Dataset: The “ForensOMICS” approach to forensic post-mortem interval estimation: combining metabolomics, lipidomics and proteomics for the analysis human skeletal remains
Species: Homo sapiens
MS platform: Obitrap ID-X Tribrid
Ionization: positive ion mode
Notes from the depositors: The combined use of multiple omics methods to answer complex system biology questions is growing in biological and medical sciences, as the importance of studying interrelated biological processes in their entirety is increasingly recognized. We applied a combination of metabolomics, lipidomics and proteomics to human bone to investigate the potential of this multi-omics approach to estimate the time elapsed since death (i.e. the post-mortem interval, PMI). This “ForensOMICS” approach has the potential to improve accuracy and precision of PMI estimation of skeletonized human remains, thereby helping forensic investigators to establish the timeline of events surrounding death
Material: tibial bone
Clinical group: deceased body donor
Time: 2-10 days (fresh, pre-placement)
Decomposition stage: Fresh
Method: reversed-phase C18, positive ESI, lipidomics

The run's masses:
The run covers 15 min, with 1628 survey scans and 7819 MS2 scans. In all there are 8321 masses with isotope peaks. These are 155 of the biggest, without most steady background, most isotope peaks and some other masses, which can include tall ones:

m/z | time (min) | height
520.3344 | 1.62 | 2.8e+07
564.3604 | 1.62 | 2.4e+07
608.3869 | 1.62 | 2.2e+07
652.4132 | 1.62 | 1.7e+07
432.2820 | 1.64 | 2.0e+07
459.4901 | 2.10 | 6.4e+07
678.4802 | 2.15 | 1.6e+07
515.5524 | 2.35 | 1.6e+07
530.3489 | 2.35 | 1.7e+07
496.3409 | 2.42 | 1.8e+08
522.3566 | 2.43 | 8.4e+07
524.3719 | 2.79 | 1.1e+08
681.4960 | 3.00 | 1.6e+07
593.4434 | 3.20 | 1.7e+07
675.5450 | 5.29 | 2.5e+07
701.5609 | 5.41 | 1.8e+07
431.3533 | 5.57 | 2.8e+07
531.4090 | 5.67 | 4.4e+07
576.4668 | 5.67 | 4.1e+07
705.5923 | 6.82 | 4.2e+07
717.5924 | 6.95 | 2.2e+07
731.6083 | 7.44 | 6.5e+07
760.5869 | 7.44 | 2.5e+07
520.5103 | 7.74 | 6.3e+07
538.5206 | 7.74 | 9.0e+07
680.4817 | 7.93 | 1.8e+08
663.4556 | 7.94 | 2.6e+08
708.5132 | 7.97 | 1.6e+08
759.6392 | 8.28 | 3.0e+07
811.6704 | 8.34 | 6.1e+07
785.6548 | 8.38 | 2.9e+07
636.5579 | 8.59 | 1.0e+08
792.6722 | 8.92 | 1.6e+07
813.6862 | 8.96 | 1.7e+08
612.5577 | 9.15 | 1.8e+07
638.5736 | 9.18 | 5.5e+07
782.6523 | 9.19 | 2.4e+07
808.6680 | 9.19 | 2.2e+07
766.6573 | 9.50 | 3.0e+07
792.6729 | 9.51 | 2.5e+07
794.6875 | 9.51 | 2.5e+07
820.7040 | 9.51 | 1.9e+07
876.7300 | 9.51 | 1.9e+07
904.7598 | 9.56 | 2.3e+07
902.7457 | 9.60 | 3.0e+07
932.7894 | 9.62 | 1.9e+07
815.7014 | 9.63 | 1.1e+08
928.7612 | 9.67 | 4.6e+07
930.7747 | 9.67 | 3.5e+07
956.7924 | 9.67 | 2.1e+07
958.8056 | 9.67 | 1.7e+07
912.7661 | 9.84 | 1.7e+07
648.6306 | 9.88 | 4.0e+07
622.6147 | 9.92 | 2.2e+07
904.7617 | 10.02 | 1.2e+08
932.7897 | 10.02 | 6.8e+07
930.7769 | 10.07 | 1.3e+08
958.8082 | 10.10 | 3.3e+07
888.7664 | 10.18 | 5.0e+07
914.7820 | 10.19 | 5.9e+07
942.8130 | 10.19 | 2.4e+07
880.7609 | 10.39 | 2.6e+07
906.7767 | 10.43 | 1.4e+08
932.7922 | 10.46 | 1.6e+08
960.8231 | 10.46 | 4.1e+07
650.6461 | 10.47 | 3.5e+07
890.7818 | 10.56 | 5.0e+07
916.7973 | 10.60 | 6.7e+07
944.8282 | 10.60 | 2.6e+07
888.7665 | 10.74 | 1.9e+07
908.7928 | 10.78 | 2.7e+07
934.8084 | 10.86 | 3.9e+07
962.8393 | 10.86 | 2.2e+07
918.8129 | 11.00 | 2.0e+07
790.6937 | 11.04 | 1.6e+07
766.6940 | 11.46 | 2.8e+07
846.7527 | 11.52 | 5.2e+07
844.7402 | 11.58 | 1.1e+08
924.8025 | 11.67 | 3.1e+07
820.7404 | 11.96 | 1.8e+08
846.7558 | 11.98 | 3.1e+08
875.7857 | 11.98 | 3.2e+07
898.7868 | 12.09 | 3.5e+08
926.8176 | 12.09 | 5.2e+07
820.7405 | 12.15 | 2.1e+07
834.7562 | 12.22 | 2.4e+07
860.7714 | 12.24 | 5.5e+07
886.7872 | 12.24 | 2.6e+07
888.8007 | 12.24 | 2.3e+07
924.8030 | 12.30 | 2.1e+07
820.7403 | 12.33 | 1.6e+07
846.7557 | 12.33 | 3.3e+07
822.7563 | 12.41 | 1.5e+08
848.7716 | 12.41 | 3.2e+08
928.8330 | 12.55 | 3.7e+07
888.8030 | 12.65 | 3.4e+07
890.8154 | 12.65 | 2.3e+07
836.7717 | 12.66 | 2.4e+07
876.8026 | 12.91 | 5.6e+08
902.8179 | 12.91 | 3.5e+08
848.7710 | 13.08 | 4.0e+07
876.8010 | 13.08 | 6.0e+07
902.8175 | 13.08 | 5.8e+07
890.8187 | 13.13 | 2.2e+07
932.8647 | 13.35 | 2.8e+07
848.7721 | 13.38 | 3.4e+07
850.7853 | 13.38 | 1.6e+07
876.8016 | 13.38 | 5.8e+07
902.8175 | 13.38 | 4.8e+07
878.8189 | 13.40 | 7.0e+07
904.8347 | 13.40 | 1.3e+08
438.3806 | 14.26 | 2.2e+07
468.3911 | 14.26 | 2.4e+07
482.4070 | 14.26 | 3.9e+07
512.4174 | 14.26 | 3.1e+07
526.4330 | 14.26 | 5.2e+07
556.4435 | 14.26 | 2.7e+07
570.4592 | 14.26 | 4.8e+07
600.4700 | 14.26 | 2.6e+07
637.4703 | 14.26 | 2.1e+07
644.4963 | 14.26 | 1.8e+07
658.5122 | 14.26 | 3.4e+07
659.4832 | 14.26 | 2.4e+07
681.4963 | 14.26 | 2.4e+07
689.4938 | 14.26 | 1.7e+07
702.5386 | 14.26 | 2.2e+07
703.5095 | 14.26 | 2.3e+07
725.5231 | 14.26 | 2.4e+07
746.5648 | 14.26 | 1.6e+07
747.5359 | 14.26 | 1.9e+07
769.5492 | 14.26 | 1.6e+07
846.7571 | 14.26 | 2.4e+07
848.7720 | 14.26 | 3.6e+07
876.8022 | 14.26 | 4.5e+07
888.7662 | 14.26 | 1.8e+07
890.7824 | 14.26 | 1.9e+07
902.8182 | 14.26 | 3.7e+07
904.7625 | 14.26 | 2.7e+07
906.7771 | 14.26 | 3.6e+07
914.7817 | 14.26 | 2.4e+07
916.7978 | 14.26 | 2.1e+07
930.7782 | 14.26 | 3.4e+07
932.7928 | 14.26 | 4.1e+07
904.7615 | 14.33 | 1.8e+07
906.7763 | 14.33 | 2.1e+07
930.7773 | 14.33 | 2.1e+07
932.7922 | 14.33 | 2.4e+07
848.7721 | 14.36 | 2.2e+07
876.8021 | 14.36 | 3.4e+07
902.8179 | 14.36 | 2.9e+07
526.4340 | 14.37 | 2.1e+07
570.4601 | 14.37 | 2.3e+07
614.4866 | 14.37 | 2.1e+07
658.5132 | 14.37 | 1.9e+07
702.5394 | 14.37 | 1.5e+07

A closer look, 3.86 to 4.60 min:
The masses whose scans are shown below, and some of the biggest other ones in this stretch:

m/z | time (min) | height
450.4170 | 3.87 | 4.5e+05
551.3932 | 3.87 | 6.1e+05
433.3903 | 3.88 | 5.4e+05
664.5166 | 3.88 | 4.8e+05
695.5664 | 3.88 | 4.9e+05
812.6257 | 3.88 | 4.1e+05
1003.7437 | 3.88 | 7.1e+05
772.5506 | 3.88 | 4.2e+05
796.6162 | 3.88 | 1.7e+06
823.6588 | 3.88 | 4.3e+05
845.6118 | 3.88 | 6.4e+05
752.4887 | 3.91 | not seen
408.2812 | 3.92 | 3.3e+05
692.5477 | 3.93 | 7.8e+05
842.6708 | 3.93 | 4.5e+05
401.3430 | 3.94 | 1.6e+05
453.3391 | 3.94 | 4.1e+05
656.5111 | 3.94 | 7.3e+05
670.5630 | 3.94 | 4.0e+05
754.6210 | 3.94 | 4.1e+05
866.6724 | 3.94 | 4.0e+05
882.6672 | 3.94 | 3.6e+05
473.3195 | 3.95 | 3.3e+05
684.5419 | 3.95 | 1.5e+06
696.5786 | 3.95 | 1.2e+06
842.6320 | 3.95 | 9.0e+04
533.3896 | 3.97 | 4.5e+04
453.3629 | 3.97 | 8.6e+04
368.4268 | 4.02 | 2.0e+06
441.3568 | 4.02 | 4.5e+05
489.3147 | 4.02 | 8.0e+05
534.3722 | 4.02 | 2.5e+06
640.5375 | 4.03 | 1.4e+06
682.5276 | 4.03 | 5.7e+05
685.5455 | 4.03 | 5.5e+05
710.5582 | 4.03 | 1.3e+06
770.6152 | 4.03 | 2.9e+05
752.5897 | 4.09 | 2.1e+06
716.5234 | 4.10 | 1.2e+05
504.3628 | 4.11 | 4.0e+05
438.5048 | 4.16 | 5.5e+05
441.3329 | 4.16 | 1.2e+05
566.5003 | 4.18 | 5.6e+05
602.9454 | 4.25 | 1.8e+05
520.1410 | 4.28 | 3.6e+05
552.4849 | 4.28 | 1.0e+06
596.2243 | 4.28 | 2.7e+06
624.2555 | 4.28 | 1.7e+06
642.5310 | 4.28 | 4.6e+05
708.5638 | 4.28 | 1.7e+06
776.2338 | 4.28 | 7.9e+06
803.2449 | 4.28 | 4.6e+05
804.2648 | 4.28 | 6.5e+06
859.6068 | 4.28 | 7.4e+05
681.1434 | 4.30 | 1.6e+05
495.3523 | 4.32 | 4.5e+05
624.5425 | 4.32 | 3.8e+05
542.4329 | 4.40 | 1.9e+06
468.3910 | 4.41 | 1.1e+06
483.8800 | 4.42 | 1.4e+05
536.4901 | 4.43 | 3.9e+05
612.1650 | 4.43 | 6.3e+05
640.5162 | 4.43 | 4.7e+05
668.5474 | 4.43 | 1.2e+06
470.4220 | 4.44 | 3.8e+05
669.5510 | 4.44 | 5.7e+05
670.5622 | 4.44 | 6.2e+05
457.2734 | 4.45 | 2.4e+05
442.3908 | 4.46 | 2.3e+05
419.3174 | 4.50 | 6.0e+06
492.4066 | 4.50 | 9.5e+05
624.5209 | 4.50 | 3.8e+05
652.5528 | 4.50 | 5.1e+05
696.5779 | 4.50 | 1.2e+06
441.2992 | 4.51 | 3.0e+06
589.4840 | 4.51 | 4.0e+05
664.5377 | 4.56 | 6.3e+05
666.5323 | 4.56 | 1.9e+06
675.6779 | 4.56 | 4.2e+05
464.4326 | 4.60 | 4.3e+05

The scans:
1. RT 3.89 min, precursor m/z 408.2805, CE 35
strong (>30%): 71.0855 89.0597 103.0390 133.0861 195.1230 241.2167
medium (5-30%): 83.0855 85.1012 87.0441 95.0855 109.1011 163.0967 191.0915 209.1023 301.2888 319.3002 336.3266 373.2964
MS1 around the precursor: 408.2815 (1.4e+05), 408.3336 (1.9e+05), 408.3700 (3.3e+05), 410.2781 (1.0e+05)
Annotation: Low-mass fragments fit 163.0967 C7H15O4+, 109.1011 C8H13+, 103.0390 C4H7O3+, 95.0855 C7H11+, 89.0597 C4H9O2+, 87.0441 C4H7O2+, 85.1012 C6H13+, 83.0855 C6H11+, 71.0855 C5H11+. Possible markers: 89.0597 (polyethylene glycol unit). Formula: undetermined. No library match. The spectrum may be mixed.

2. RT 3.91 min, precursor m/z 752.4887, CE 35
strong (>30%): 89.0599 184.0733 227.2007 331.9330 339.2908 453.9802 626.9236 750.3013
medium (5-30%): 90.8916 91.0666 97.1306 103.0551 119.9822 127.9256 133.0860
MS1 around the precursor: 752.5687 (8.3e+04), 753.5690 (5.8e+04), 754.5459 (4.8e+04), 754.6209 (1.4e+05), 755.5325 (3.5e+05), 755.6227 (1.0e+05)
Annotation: Low-mass fragments fit 89.0599 C4H9O2+. Possible markers: 89.0599 (polyethylene glycol unit). Formula: undetermined. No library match.

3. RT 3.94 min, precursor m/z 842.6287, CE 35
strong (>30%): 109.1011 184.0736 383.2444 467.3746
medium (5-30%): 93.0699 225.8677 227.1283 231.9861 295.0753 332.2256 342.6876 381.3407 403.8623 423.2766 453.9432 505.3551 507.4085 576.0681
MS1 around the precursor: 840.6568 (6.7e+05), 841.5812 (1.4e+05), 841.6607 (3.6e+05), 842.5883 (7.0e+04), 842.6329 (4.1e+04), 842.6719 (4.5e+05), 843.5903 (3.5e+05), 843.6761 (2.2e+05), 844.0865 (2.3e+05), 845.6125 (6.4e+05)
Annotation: Low-mass fragments fit 109.1011 C8H13+, 93.0699 C7H9+. Formula: undetermined. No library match. The spectrum may be mixed.

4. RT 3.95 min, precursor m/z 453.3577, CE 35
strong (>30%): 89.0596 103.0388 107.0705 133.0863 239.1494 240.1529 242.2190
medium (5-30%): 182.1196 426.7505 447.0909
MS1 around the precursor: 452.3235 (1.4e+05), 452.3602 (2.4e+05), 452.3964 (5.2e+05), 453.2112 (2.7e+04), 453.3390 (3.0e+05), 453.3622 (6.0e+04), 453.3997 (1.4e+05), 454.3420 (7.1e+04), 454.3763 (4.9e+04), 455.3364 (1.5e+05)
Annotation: Best ion formula, uncertain: C27H49O5+. The spectrum may be mixed.

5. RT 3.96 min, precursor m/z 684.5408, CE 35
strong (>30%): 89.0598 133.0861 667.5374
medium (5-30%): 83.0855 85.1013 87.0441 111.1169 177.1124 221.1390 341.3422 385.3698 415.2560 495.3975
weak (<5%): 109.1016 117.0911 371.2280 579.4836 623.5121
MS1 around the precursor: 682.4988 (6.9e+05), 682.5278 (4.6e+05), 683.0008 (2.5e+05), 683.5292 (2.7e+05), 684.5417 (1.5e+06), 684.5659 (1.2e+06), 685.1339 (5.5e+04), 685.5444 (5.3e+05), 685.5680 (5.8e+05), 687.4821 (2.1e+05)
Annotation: Best ion formula, uncertain: C39H74NO8+. This scan alone may not settle the call. Estimated probability 0.72.
Peak assignments: 83.0855 = C6H11+ | 85.1013 = C6H13+ | 87.0441 = C4H7O2+ | 109.1016 = C8H13+ | 111.1169 = C8H15+ | 117.0911 = C6H13O2+ | 341.3422 = C22H45O2+ | 385.3698 = C27H47N+• | 415.2560 = C21H37NO7+• | 667.5374 = C39H73NO7+•

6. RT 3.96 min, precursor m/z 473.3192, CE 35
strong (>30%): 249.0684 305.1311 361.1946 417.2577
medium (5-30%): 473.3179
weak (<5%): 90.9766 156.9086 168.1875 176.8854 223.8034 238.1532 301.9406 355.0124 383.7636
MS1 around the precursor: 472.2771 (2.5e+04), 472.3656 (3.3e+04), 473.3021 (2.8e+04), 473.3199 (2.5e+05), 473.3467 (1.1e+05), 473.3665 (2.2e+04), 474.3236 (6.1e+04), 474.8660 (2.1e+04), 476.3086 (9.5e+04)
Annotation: C29H46O3P+; most likely C29H45O3P as [M+H]+. No structure assigned.

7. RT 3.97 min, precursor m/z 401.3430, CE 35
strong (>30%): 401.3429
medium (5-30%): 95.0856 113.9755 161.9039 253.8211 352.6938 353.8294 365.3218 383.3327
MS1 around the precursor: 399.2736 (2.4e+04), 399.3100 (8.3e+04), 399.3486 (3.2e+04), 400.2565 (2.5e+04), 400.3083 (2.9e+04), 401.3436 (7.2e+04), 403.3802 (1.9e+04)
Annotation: C27H45O2+; most likely C27H44O2 as [M+H]+. No structure assigned.

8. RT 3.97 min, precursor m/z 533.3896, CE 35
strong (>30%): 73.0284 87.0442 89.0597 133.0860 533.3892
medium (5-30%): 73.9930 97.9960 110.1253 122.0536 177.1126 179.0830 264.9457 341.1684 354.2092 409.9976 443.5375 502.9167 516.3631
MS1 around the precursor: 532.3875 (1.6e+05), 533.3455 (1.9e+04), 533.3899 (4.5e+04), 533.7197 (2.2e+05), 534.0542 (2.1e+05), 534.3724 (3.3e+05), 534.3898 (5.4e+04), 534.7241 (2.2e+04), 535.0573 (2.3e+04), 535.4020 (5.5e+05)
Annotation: Low-mass fragments fit 89.0597 C4H9O2+, 87.0442 C4H7O2+, 73.0284 C3H5O2+. Possible markers: 89.0597 (polyethylene glycol unit). Formula: undetermined. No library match. The spectrum may be mixed.

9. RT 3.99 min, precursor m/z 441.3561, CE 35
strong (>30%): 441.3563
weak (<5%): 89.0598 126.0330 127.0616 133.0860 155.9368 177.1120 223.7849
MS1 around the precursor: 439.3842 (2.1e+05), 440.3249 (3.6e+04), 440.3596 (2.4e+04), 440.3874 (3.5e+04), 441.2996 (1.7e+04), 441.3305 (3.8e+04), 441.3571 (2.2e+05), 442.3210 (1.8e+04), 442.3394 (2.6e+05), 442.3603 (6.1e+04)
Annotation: [M+Na]+ of C24H50O5; a weak lead is 2-[2-[2-(2-hexadecoxyethoxy)ethoxy]ethoxy]ethanol, CCCCCCCCCCCCCCCCOCCOCCOCCOCCO or something close to it. Estimated probability 0.55.

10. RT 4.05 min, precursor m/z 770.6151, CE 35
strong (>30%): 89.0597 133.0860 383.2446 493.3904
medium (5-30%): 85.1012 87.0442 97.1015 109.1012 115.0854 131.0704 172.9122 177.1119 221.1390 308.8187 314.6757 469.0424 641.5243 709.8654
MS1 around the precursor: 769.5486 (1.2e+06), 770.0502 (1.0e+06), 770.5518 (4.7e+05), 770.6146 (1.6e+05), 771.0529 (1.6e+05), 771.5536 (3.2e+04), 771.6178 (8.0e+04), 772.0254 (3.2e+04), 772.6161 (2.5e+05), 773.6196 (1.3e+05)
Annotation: Low-mass fragments fit 131.0704 C6H11O3+, 109.1012 C8H13+, 97.1015 C7H13+, 89.0597 C4H9O2+, 87.0442 C4H7O2+, 85.1012 C6H13+. Possible markers: 89.0597 (polyethylene glycol unit). Formula: undetermined. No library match. The spectrum may be mixed.

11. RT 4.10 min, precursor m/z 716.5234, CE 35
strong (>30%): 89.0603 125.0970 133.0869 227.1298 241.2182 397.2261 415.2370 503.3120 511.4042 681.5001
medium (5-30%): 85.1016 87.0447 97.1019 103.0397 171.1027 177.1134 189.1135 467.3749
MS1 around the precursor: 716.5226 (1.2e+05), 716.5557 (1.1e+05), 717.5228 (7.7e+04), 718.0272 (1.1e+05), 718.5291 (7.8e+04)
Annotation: Best ion formula, uncertain: C39H75NO8P+.
Peak assignments: 85.1016 = C6H13+ | 87.0447 = C4H7O2+ | 97.1019 = C7H13+ | 103.0397 = C4H7O3+ | 125.0970 = C8H13O+ | 227.1298 = C15H17NO+• | 467.3749 = C28H51O5+ | 503.3120 = C26H48O7P+

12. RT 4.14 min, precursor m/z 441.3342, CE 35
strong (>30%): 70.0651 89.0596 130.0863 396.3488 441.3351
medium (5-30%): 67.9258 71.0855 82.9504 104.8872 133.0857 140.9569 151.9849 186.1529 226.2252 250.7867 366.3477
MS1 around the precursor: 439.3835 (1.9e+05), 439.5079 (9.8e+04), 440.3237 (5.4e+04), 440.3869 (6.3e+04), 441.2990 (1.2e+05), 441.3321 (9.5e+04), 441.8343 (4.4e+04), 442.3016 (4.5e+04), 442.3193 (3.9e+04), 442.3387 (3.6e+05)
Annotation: Low-mass fragments fit 130.0863 C6H12NO2+, 89.0596 C4H9O2+, 71.0855 C5H11+, 70.0651 C4H8N+. Possible markers: 89.0596 (polyethylene glycol unit), 70.0651 (proline immonium). Formula: undetermined. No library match. The spectrum may be mixed.

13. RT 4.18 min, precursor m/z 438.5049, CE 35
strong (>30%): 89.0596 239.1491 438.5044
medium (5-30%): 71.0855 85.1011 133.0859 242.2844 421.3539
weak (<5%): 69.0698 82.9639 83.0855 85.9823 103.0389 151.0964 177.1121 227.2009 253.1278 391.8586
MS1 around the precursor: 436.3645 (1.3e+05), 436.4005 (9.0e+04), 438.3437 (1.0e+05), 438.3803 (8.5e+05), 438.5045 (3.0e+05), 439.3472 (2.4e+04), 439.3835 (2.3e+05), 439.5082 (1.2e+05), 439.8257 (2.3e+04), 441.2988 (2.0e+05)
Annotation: Low-mass fragments fit 103.0389 C4H7O3+, 89.0596 C4H9O2+, 85.1011 C6H13+, 83.0855 C6H11+, 71.0855 C5H11+. Possible markers: 89.0596 (polyethylene glycol unit). Formula: undetermined. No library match. The spectrum may be mixed.

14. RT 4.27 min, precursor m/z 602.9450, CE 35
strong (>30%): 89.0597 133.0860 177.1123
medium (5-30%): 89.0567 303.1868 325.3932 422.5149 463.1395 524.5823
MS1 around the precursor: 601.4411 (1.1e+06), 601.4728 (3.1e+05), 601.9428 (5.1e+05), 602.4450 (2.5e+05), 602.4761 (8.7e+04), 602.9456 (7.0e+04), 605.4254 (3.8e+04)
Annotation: Low-mass fragments fit 89.0597 C4H9O2+. Possible markers: 89.0597 (polyethylene glycol unit). Formula: undetermined. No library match. The spectrum may be mixed.

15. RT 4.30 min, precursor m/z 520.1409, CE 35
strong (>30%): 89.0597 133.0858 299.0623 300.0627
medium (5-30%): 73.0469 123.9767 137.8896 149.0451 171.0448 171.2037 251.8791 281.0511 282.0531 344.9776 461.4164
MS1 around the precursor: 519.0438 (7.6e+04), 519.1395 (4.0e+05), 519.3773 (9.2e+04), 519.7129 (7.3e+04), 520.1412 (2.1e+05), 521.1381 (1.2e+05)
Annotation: Low-mass fragments fit 89.0597 C4H9O2+. Possible markers: 89.0597 (polyethylene glycol unit). Formula: undetermined. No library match.

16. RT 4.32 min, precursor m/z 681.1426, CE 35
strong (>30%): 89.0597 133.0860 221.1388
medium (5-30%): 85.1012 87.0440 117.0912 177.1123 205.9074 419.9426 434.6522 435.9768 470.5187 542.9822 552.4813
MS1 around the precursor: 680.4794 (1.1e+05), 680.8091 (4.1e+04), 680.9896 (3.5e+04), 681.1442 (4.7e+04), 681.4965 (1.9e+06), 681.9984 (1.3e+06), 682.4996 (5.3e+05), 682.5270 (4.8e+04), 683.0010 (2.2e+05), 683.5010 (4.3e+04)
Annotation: Formula candidates: C28H29N2O18+ 0.67. Under C28H29N2O18+: fragments: 177.1123 C8H17O4+, 117.0912 C6H13O2+, 89.0597 C4H9O2+, 87.0440 C4H7O2+, 85.1012 C6H13+. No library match. The spectrum may be mixed.

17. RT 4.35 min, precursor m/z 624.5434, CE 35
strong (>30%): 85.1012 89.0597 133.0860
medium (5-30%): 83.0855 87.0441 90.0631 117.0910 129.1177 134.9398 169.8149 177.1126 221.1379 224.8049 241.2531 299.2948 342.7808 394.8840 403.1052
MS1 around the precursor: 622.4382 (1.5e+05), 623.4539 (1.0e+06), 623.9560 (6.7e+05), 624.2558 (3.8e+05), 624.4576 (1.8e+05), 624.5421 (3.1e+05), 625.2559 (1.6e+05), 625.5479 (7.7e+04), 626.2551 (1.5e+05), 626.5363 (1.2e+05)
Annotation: C34H74NO8+; most likely C34H70O8 as [M+NH4]+. No structure assigned. Estimated probability 0.87. Class: Organooxygen compounds. The spectrum may be mixed.
Peak assignments: 83.0855 = C6H11+ | 85.1012 = C6H13+ | 87.0441 = C4H7O2+ | 117.0910 = C6H13O2+ | 241.2531 = C16H33O+ | 299.2948 = C19H39O2+

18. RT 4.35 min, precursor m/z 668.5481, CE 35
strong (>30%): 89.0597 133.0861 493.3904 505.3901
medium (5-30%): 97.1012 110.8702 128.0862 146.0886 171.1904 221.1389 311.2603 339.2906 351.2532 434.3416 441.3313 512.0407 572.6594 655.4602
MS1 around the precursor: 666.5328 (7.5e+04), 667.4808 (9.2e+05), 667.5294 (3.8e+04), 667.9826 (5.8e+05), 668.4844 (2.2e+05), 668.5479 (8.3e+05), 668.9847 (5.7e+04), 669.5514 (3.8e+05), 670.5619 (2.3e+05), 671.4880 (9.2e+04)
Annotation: Best ion formula, uncertain: C39H74NO7+. Estimated probability 0.64. The spectrum may be mixed.
Peak assignments: 97.1012 = C7H13+ | 311.2603 = C22H33N+• | 339.2906 = C21H39O3+ | 351.2532 = C21H35O4+ | 493.3904 = C30H53O5+ loss of C9H21NO2

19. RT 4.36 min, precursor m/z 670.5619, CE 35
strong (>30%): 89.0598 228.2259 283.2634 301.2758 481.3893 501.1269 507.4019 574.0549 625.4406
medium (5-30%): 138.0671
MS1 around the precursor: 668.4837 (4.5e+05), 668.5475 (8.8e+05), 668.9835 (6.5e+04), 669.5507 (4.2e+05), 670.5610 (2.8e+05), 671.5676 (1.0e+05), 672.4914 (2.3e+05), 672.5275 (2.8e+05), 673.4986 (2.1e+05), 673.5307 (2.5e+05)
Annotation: Best ion formula, uncertain: C39H76NO7+. This scan alone may not settle the call. Estimated probability 0.75.
Peak assignments: 138.0671 = C8H10O2+• | 283.2634 = C18H35O2+ | 301.2758 = C21H35N+• | 481.3893 = C29H53O5+ loss of C10H23NO2

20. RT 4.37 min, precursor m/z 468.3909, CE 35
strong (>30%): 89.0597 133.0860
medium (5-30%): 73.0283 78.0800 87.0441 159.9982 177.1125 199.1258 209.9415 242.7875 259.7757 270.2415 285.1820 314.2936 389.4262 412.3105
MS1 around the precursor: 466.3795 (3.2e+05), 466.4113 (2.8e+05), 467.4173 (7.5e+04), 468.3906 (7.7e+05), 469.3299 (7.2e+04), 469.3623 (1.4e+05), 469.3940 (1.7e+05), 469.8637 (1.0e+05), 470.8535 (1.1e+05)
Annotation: Best ion formula, uncertain: C24H54NO7+. This scan alone may not settle the call. Estimated probability 0.70.
Chance of each structure for C24H50O7 [M+NH4]+: Hexaethylene glycol monododecyl ether, CCCCCCCCCCCCOCCOCCOCCOCCOCCOCCO, p=0.16 | something else, p=0.84
Peak assignments: 73.0283 = C3H5O2+ | 87.0441 = C4H7O2+

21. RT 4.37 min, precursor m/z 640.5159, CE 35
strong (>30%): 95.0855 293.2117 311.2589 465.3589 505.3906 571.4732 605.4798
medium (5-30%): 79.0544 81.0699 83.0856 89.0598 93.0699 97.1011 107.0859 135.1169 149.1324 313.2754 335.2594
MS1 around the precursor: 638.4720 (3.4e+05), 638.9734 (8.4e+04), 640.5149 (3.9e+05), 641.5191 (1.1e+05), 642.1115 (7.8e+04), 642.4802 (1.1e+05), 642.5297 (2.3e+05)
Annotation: Best ion formula, uncertain: C37H70NO7+. Estimated probability 0.88.
Peak assignments: 79.0544 = C6H7+ | 81.0699 = C6H9+ | 83.0856 = C6H11+ | 93.0699 = C7H9+ | 95.0855 = C7H11+ | 97.1011 = C7H13+ | 107.0859 = C8H11+ | 135.1169 = C10H15+ | 149.1324 = C11H17+ | 293.2117 = C18H29O3+ | 311.2589 = C19H35O3+ | 313.2754 = C22H35N+• | 335.2594 = C21H35O3+ | 465.3589 = C28H49O5+ loss of C9H21NO2 | 605.4798 = C37H65O6+ loss of H2O + NH3

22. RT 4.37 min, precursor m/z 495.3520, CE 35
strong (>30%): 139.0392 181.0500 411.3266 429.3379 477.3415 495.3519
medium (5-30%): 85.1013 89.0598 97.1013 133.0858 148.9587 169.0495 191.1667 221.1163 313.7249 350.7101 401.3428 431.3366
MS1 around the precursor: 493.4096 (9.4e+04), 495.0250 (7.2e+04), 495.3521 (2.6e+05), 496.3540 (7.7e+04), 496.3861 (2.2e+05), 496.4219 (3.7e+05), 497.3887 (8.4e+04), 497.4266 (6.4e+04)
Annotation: Neutral losses: H2O to 477.3415, CH2O2 + H2O to 431.3366. Low-mass fragments fit 139.0392 C7H7O3+, 97.1013 C7H13+, 89.0598 C4H9O2+, 85.1013 C6H13+. Possible markers: 89.0598 (polyethylene glycol unit). Formula: undetermined. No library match.

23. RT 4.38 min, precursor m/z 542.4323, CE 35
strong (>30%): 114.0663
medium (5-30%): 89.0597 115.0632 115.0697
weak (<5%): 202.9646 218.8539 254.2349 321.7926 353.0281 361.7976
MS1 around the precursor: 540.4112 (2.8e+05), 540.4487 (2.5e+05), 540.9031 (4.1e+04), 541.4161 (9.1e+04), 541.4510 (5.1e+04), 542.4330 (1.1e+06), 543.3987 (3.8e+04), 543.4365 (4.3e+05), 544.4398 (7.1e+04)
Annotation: Low-mass fragments fit 114.0663 C4H8N3O+, 89.0597 C4H9O2+. Formula: undetermined. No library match.

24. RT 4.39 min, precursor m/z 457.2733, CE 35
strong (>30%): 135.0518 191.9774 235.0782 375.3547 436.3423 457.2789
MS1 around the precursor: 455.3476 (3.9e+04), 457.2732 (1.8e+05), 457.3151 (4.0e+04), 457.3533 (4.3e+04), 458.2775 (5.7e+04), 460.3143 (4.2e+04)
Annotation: Best ion formula, uncertain: C26H42KO4+. This ion alone may not settle the call.

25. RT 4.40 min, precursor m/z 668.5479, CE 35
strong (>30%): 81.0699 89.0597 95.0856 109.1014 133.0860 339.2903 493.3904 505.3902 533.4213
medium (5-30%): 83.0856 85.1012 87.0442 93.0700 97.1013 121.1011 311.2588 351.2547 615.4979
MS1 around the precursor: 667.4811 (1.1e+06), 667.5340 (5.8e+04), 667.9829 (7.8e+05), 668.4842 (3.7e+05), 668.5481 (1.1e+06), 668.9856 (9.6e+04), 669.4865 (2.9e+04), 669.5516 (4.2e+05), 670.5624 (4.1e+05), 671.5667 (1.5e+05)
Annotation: Best ion formula, uncertain: C39H74NO7+. Estimated probability 0.69. The spectrum may be mixed.
Peak assignments: 81.0699 = C6H9+ | 83.0856 = C6H11+ | 85.1012 = C6H13+ | 87.0442 = C4H7O2+ | 93.0700 = C7H9+ | 95.0856 = C7H11+ | 97.1013 = C7H13+ | 109.1014 = C8H13+ | 121.1011 = C9H13+ | 311.2588 = C19H35O3+ | 339.2903 = C21H39O3+ | 351.2547 = C24H33NO+• | 493.3904 = C30H53O5+ loss of C9H21NO2 | 615.4979 = C39H67O5+ loss of 2 H2O + NH3

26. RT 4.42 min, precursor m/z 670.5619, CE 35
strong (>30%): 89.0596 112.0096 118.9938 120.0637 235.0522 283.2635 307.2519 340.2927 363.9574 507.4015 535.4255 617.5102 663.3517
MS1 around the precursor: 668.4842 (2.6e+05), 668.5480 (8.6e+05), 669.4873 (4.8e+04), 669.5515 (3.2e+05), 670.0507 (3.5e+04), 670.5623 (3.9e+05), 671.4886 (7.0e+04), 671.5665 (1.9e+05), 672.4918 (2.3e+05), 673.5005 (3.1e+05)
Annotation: Best ion formula, uncertain: C39H76NO7+. This scan alone may not settle the call.

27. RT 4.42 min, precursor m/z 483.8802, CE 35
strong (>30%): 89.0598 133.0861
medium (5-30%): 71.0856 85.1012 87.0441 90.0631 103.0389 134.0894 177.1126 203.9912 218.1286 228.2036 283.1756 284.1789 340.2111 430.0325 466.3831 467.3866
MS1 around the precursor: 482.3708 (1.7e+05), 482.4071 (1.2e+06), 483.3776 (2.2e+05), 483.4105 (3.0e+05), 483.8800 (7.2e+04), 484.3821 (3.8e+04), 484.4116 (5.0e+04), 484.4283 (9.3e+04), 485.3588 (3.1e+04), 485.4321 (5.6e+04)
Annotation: Low-mass fragments fit 103.0389 C4H7O3+, 89.0598 C4H9O2+, 87.0441 C4H7O2+, 85.1012 C6H13+, 71.0856 C5H11+. Possible markers: 89.0598 (polyethylene glycol unit). Formula: undetermined. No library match. The spectrum may be mixed.

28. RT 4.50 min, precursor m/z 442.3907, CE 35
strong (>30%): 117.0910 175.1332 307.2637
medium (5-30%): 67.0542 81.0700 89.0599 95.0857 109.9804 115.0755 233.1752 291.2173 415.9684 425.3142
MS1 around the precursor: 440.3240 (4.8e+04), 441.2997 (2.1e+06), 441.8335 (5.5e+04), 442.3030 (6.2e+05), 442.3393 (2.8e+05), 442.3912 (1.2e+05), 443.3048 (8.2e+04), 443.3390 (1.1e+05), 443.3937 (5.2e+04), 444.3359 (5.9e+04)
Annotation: Formula candidates: C26H52NO4+ 0.51. Under C26H52NO4+: assigned product ions: 233.1752 C12H25O4+, 175.1332 C9H19O3+, 117.0910 C6H13O2+, 115.0755 C6H11O2+, 95.0857 C7H11+, 81.0700 C6H9+, 67.0542 C5H7+. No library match. The spectrum may be mixed.

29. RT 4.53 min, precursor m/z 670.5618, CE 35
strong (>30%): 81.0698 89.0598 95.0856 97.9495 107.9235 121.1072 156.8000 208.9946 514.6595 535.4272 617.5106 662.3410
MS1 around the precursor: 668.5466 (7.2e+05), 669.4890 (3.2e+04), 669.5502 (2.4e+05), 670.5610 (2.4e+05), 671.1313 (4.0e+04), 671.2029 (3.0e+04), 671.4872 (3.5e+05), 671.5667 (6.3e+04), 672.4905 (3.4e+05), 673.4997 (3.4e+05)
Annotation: Best ion formula, uncertain: C39H76NO7+. This scan alone may not settle the call.

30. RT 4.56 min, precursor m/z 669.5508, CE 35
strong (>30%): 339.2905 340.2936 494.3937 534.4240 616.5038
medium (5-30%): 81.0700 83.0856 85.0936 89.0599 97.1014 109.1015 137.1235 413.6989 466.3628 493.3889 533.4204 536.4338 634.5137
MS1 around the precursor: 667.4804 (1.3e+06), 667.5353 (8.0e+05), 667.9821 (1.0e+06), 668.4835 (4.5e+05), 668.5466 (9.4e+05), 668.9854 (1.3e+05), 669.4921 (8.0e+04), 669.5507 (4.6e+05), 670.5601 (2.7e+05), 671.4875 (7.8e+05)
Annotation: Best ion formula, uncertain: C39H74NO7+. What was isolated is the M+1 isotope of that ion.

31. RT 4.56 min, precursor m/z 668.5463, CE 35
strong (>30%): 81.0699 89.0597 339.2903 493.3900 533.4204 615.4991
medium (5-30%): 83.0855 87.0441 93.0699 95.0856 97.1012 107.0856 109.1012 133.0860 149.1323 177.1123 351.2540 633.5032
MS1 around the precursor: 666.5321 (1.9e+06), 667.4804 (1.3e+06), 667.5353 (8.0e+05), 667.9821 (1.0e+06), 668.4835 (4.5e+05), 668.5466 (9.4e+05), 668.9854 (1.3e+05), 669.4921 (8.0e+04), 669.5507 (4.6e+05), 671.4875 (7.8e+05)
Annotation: Best ion formula, uncertain: C39H74NO7+. This scan alone may not settle the call. Estimated probability 0.75. The spectrum may be mixed.
Peak assignments: 81.0699 = C6H9+ | 83.0855 = C6H11+ | 87.0441 = C4H7O2+ | 93.0699 = C7H9+ | 95.0856 = C7H11+ | 97.1012 = C7H13+ | 107.0856 = C8H11+ | 109.1012 = C8H13+ | 149.1323 = C11H17+ | 339.2903 = C21H39O3+ | 351.2540 = C21H35O4+ | 493.3900 = C30H53O5+ loss of C9H21NO2 | 615.4991 = C39H67O5+ loss of 2 H2O + NH3

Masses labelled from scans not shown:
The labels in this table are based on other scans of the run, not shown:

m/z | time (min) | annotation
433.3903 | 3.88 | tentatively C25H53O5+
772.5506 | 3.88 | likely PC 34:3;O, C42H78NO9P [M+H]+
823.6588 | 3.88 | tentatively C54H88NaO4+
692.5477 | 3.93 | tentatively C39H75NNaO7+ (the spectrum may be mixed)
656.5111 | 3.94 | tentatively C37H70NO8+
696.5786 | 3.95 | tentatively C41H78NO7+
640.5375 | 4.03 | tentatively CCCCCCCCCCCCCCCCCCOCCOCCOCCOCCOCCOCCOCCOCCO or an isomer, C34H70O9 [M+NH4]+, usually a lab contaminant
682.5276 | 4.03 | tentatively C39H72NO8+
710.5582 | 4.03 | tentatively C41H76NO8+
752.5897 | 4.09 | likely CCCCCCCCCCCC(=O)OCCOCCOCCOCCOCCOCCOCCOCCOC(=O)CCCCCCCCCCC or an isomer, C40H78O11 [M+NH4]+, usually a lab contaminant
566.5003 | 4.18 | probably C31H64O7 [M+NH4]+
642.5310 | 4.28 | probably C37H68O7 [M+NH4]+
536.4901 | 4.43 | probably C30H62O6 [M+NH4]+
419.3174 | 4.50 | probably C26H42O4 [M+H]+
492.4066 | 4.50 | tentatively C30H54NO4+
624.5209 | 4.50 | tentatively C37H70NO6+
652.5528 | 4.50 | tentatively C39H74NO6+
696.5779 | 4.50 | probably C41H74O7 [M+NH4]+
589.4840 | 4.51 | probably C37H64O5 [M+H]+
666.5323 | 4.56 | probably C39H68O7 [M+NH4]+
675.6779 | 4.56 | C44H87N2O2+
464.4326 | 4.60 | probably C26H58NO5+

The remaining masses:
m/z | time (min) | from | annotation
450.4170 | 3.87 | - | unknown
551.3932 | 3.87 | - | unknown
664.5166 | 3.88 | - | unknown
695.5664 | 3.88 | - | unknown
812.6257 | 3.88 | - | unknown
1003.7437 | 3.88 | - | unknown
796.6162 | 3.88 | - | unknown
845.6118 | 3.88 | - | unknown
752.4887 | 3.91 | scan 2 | unknown
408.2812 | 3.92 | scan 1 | unknown
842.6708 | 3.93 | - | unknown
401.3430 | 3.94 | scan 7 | probably C27H44O2 [M+H]+
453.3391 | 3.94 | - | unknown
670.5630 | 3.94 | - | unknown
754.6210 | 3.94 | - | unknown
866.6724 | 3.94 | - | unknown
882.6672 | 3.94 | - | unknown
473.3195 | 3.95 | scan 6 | probably C29H45O3P [M+H]+
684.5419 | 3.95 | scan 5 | tentatively C39H74NO8+
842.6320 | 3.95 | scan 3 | unknown
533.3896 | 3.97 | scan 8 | unknown
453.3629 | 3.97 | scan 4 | tentatively C27H49O5+ (the spectrum may be mixed)
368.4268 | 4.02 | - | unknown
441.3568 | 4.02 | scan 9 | tentatively 2-[2-[2-(2-hexadecoxyethoxy)ethoxy]ethoxy]ethanol or an isomer, C24H50O5 [M+Na]+, usually a lab contaminant
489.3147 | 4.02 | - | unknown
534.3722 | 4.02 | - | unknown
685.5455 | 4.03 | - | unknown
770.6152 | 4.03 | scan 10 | unknown
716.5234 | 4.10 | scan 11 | tentatively C39H75NO8P+
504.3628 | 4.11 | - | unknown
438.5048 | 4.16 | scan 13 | unknown
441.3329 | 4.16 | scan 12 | unknown
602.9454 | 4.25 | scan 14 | unknown
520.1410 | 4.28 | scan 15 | unknown
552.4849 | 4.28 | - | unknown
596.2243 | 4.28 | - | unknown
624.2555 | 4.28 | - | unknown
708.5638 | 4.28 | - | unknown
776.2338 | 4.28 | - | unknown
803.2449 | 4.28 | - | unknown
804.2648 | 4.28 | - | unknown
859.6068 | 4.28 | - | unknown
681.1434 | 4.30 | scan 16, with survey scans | probably an isotope peak of 680.8084
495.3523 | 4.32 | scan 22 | unknown
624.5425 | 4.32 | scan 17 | probably C34H70O8 [M+NH4]+ (the spectrum may be mixed)
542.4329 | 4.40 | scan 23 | unknown
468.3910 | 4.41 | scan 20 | tentatively C24H54NO7+
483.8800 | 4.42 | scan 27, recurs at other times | unknown (perhaps background, or a peak's tail)
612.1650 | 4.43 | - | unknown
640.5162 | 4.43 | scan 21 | tentatively C37H70NO7+
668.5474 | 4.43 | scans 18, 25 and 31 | tentatively C39H74NO7+ (the spectrum may be mixed)
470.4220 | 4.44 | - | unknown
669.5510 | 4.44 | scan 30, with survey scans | probably an isotope peak of 668.5474
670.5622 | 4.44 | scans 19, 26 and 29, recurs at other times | tentatively C39H76NO7+ (perhaps background, or a peak's tail)
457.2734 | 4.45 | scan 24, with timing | probably [M+K]+ of the molecule that gives 419.3174 (C26H42O4)
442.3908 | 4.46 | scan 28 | unknown
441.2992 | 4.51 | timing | probably [M+Na]+ of the molecule that gives 419.3174 (C26H42O4)
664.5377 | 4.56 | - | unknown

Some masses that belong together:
- At 4.50 min, 3 masses probably come from one molecule, C26H42O4: 419.3174 [M+H]+, 441.2992 [M+Na]+ and 457.2734 [M+K]+.